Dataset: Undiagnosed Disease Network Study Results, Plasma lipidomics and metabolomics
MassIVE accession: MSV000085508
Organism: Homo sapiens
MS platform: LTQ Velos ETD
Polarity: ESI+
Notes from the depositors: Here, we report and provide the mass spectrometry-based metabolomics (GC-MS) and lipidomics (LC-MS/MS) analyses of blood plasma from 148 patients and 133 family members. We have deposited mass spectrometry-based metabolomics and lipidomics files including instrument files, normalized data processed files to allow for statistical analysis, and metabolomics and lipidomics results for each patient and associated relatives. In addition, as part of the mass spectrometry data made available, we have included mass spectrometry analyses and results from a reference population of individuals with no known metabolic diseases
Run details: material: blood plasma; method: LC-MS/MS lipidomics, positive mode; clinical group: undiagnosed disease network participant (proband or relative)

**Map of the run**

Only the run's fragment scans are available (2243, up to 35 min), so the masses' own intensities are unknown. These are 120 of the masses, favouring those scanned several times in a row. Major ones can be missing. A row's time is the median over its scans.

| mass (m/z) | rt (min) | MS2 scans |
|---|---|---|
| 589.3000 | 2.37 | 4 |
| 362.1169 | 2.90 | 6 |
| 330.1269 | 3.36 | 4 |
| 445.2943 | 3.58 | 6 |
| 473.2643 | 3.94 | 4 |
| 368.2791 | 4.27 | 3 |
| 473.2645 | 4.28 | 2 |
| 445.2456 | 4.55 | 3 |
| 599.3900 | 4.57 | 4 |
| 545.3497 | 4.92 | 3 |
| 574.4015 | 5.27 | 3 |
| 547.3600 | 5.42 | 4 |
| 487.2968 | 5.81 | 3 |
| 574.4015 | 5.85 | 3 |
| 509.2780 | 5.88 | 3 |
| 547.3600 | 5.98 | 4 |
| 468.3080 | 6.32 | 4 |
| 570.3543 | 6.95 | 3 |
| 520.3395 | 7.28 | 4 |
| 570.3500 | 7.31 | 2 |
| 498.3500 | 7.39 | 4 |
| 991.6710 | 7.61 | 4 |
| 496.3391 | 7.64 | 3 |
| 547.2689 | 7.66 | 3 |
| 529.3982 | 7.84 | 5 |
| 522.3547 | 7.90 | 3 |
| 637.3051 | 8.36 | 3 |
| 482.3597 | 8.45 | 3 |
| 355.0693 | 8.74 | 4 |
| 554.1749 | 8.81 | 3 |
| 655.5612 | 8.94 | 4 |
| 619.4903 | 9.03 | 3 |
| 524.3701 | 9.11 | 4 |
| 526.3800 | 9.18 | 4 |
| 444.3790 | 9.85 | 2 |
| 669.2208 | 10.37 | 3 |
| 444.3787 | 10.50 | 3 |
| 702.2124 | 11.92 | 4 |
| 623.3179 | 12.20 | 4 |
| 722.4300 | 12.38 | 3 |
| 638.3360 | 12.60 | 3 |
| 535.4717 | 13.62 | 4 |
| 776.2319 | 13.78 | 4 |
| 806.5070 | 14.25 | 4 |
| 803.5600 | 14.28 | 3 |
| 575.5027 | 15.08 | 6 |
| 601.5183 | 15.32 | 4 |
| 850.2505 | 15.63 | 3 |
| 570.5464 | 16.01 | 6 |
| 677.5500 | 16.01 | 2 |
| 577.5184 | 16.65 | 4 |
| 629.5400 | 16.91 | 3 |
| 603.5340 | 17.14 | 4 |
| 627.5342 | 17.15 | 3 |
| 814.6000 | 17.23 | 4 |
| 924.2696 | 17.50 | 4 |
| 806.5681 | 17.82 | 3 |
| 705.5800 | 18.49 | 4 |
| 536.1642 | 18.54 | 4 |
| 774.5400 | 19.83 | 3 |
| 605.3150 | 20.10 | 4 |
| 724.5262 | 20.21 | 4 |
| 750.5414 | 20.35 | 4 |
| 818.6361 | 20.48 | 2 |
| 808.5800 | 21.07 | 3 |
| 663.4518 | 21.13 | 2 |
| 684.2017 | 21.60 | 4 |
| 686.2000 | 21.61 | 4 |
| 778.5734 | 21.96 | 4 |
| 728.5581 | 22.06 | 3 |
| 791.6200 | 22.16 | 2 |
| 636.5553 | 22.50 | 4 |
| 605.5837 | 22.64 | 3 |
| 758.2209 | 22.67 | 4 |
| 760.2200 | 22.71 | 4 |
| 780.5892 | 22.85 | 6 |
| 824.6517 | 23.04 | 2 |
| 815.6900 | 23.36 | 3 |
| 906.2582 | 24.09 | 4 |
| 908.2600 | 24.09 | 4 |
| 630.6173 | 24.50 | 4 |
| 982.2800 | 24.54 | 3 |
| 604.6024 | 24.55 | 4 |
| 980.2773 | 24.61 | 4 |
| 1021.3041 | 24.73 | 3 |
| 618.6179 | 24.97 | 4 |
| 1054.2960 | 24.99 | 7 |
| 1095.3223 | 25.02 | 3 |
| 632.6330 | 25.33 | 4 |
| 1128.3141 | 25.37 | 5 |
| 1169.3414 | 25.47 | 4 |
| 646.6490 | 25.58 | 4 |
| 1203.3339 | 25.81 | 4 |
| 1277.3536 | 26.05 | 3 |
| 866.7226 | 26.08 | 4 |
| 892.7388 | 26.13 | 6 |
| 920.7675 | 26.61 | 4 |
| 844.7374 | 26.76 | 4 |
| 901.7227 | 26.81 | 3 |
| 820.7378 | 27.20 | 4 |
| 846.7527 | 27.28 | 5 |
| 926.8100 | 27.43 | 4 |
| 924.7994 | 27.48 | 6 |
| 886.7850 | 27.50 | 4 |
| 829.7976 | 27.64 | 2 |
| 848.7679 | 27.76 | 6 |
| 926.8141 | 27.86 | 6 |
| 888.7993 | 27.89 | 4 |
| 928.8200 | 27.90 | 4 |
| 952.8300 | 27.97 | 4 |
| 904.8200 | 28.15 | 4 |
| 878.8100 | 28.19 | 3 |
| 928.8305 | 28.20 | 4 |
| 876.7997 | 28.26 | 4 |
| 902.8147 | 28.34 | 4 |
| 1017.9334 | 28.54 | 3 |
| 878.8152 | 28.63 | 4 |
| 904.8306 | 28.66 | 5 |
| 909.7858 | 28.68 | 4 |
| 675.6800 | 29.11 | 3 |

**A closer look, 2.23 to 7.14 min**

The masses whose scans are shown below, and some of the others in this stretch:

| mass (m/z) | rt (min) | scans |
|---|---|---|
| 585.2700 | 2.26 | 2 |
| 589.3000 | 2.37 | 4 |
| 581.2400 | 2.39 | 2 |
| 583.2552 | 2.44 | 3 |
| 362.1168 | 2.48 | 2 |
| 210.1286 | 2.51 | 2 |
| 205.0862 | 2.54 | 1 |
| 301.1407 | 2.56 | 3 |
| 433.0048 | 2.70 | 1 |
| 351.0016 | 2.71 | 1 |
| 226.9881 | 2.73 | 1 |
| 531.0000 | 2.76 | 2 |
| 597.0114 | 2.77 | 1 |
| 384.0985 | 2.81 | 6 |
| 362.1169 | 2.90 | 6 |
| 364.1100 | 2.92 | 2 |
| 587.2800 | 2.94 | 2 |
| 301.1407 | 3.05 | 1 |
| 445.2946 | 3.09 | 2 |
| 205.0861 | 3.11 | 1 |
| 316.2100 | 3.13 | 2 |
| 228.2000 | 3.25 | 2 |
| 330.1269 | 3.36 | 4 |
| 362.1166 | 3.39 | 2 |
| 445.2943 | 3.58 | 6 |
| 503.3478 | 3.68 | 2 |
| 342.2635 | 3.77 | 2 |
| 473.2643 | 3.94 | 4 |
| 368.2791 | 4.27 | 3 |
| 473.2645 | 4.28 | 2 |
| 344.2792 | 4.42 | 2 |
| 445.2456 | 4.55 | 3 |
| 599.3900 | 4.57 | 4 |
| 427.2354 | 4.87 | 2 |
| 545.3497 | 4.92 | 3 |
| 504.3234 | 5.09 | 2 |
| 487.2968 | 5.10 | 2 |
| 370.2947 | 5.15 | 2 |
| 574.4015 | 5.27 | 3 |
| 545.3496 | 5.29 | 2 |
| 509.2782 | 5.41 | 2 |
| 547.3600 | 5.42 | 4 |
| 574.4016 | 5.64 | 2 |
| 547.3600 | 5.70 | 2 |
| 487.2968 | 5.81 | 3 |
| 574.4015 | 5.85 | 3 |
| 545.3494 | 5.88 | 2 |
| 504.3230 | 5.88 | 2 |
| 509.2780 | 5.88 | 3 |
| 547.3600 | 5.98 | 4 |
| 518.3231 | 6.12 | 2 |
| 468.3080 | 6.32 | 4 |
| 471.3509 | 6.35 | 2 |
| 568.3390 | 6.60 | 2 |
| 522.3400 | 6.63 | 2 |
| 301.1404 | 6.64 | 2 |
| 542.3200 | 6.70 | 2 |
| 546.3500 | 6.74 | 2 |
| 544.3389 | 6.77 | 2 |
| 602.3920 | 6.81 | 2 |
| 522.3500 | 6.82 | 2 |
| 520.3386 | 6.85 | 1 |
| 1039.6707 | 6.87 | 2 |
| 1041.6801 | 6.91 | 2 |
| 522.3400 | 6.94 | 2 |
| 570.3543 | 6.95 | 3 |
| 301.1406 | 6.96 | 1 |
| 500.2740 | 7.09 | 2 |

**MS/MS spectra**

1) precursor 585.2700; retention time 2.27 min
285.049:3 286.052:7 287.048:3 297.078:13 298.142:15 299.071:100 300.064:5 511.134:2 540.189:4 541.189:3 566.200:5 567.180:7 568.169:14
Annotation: Best ion formula, uncertain: C33H37N4O6+. A better scan would help confirm this.

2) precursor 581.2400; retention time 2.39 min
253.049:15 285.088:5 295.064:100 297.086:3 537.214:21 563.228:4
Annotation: Best ion formula, uncertain: C33H33N4O6+. A better scan would help confirm this.

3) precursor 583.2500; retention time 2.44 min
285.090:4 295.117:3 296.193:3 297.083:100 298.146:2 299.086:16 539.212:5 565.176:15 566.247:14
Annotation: Best ion formula, uncertain: C30H40NaO10+. A better scan would help confirm this.

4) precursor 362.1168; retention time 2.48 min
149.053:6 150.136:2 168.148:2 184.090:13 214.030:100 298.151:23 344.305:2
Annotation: Likely Omeprazole sulfone, COc1ccc2nc(S(=O)(=O)Cc3ncc(C)c(OC)c3C)[nH]c2c1 (C17H19N3O4S, [M+H]+). Class: Benzimidazoles. A better scan would help confirm this.
Candidates for C17H19N3O4S [M+H]+, with the chance of each:
  Omeprazole sulfone, COc1ccc2nc(S(=O)(=O)Cc3ncc(C)c(OC)c3C)[nH]c2c1: 0.89
  other: 0.11

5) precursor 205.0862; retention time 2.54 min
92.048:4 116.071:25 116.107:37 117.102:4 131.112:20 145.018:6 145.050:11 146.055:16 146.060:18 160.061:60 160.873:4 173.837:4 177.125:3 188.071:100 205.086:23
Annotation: Best ion formula, uncertain: C12H13O3+. May be an in-source fragment. Some main peaks are unassigned, so the spectrum may be mixed.

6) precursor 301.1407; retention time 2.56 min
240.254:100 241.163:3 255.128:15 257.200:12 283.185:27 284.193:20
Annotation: Best ion formula, uncertain: C16H22NaO4+. This ion alone may not settle the call. Some main peaks are unassigned, so the spectrum may be mixed.

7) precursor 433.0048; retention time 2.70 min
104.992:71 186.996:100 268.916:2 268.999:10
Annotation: Reads as salt cluster ion (C10H15O10Na6+).

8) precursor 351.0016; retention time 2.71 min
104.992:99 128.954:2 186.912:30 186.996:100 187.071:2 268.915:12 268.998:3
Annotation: Reads as salt cluster ion (C8H12O8Na5+).

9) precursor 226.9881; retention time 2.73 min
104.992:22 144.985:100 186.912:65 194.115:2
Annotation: Reads as salt cluster ion (C4H7O5Na4+).

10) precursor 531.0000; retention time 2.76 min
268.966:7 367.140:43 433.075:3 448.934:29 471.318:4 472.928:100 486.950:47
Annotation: Reads as inorganic or metal-containing ion.

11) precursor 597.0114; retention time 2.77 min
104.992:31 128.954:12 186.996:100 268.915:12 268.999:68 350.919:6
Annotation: Reads as salt cluster ion (C14H21O14Na8+).

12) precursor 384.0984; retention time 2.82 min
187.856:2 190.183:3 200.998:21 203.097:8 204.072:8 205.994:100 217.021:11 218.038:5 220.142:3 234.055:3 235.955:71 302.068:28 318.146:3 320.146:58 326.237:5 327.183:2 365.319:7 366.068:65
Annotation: The ion is C17H19N3NaO4S+. A better scan would help confirm this.

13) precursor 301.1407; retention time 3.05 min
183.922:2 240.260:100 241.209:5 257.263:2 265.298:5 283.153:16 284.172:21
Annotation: Best ion formula, uncertain: C16H22NaO4+. A better scan would help confirm this. Some main peaks are unassigned, so the spectrum may be mixed.

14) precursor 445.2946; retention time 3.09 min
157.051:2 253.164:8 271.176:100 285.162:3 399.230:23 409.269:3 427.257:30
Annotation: The ion is C27H41O5+. A better scan would help confirm this. Some main peaks are unassigned, so the spectrum may be mixed.

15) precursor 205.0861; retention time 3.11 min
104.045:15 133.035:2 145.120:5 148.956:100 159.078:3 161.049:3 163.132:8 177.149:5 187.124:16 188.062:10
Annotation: Best ion formula, uncertain: C12H13O3+. A better scan would help confirm this. Some main peaks are unassigned, so the spectrum may be mixed.

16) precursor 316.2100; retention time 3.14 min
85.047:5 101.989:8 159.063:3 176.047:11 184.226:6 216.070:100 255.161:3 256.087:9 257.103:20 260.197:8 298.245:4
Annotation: Best ion formula, uncertain: C16H30NO5+. A better scan would help confirm this. Some main peaks are unassigned, so the spectrum may be mixed.

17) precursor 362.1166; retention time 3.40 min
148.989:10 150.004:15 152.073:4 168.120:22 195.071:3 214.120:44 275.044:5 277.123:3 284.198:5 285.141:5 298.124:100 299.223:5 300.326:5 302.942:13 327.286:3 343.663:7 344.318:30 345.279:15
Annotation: The ion is C17H20N3O4S+. A better scan would help confirm this.

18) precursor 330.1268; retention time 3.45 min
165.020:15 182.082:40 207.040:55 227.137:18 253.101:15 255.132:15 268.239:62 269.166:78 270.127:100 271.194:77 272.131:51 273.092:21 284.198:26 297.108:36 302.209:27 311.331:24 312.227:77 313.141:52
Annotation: The ion is C17H20N3O2S+. A better scan would help confirm this. Some main peaks are unassigned, so the spectrum may be mixed.

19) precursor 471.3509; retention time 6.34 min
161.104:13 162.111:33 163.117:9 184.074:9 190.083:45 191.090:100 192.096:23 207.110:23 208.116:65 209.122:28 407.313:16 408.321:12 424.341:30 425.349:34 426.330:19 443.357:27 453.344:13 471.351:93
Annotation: Precursor loses CO to 443.357, CH3NO to 426.330.

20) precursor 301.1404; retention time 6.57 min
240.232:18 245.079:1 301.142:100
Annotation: The ion is C16H22NaO4+. This ion alone may not settle the call.

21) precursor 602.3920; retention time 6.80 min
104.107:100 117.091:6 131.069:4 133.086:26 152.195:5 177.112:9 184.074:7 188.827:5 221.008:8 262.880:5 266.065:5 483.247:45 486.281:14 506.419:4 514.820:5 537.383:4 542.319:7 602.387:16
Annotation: By mass alone: 133.086 C6H13O3+, 104.107 C5H14NO+.

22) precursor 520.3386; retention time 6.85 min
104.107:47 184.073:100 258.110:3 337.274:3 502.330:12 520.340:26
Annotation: Lipid: LPC 18:2 (C26H50NO7P, [M+H]+). Double-bond position and branching are not determined.

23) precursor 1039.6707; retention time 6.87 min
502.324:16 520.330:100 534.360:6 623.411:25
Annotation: Appears at about the same time as scan 22, and together they fit one molecule, C26H50NO7P, as [M+H]+ there and [2M+H]+ here. So this ion is probably C52H101N2O14P2+.

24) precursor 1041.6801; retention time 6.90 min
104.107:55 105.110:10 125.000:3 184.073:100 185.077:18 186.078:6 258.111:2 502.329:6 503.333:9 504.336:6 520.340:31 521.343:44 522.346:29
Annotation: Best ion formula, uncertain: C52H101N2O14P2+. The selected precursor is its M+2 isotope peak.

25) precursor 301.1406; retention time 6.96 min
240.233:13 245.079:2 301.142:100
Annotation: Precursor loses C4H8 to 245.079. The ion is C16H22NaO4+. This ion alone may not settle the call.

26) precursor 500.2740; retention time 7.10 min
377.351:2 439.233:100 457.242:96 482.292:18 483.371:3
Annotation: The ion is C23H44NNaO7P+. A better scan would help confirm this. Some main peaks are unassigned, so the spectrum may be mixed.

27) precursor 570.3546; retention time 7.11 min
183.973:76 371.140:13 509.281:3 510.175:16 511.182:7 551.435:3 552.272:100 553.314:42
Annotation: The ion is C30H53NO7P+. A better scan would help confirm this. Some main peaks are unassigned, so the spectrum may be mixed.

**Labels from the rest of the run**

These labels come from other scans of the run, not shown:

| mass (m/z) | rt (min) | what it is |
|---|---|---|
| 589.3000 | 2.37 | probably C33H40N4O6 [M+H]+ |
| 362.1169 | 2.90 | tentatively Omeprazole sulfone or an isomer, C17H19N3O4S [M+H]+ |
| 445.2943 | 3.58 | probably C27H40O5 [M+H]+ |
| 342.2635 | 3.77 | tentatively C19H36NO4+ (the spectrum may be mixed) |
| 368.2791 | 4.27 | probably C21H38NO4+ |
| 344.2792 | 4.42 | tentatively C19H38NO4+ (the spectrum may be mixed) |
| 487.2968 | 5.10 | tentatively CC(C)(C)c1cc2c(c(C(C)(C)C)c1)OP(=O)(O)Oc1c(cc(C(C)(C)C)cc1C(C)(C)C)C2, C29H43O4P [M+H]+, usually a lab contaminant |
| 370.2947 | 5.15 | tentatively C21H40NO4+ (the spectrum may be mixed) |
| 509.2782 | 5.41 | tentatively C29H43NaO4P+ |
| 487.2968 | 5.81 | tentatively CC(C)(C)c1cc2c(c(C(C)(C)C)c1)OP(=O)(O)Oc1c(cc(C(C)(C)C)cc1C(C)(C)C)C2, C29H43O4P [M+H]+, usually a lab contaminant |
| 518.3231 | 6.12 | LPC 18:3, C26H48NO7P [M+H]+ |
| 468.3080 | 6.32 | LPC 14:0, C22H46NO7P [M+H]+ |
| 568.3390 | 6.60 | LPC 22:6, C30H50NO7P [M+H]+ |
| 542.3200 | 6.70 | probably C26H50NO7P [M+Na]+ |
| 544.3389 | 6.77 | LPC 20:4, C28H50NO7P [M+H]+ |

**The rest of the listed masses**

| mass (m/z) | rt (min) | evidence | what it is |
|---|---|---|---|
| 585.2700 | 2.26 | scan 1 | tentatively C33H37N4O6+ |
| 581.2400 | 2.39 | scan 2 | tentatively C33H33N4O6+ |
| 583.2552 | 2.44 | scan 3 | tentatively C30H40NaO10+ |
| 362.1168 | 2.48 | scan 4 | likely Omeprazole sulfone, C17H19N3O4S [M+H]+ |
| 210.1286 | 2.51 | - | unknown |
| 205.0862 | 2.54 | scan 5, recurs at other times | tentatively C12H13O3+ (the spectrum may be mixed) (perhaps background, or a peak's tail) |
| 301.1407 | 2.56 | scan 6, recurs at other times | tentatively C16H22NaO4+ (the spectrum may be mixed) (perhaps background, or a peak's tail) |
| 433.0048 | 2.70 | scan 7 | probably a salt cluster ion |
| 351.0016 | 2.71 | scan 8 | probably a salt cluster ion |
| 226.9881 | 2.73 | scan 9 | probably a salt cluster ion |
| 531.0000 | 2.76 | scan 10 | probably an inorganic or metal-containing ion |
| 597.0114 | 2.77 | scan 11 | probably a salt cluster ion |
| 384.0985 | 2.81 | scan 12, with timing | probably [M+Na]+ of the molecule that gives 362.1169 (tentatively Omeprazole sulfone or an isomer) |
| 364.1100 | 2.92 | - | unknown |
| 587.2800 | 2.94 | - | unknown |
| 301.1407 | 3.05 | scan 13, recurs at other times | tentatively C16H22NaO4+ (the spectrum may be mixed) (perhaps background, or a peak's tail) |
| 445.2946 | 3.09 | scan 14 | probably C27H41O5+ (the spectrum may be mixed) |
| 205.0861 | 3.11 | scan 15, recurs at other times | tentatively C12H13O3+ (the spectrum may be mixed) (perhaps background, or a peak's tail) |
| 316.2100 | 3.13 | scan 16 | tentatively C16H30NO5+ (the spectrum may be mixed) |
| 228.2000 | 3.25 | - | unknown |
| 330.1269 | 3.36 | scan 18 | probably C17H20N3O2S+ (the spectrum may be mixed) |
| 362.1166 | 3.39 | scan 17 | probably C17H20N3O4S+ |
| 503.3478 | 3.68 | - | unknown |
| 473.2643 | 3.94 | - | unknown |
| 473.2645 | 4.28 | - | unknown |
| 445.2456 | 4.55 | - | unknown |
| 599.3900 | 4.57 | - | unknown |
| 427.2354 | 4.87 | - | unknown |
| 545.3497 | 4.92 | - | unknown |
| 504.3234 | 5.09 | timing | probably [M+NH4]+ of the molecule that gives 487.2968 (C29H43O4P), usually a lab contaminant |
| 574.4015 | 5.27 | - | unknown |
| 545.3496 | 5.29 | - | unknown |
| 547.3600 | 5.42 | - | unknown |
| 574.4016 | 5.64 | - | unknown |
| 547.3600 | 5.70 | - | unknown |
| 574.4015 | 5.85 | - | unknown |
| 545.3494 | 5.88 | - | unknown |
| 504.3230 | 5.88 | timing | probably [M+NH4]+ of the molecule that gives 487.2968 (C29H43O4P), usually a lab contaminant |
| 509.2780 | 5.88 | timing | probably [M+Na]+ of the molecule that gives 487.2968 (C29H43O4P), usually a lab contaminant |
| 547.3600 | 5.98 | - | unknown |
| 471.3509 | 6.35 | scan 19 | unknown |
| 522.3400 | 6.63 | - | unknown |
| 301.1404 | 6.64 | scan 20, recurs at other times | probably C16H22NaO4+ (perhaps background, or a peak's tail) |
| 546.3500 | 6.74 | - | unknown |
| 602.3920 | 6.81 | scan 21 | unknown |
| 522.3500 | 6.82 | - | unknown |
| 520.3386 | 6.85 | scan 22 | LPC 18:2, C26H50NO7P [M+H]+ |
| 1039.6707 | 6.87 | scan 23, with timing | probably [2M+H]+ of the molecule that gives 520.3386 (LPC 18:2) |
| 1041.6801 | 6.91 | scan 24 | perhaps an isotope peak of C52H101N2O14P2+ |
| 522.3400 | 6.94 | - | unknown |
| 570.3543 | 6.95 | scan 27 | probably C30H53NO7P+ (the spectrum may be mixed) |
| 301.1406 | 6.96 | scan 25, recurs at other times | probably C16H22NaO4+ (perhaps background, or a peak's tail) |
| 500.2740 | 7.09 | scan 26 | probably C23H44NNaO7P+ (the spectrum may be mixed) |

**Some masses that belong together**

- At 2.90 min, 2 masses probably come from one molecule, tentatively Omeprazole sulfone or an isomer (C17H19N3O4S): 362.1169 [M+H]+ and 384.0985 [M+Na]+.
- At 5.10 min, 2 masses probably come from one molecule, tentatively CC(C)(C)c1cc2c(c(C(C)(C)C)c1)OP(=O)(O)Oc1c(cc(C(C)(C)C)cc1C(C)(C)C)C2 (C29H43O4P), usually a lab contaminant: 487.2968 [M+H]+ and 504.3234 [M+NH4]+.
- At 5.81 min, 3 masses probably come from one molecule, tentatively CC(C)(C)c1cc2c(c(C(C)(C)C)c1)OP(=O)(O)Oc1c(cc(C(C)(C)C)cc1C(C)(C)C)C2 (C29H43O4P), usually a lab contaminant: 487.2968 [M+H]+, 509.2780 [M+Na]+ and 504.3230 [M+NH4]+.
- At 6.85 min, 2 masses probably come from one molecule, LPC 18:2 (C26H50NO7P): 520.3386 [M+H]+ and 1039.6707 [2M+H]+.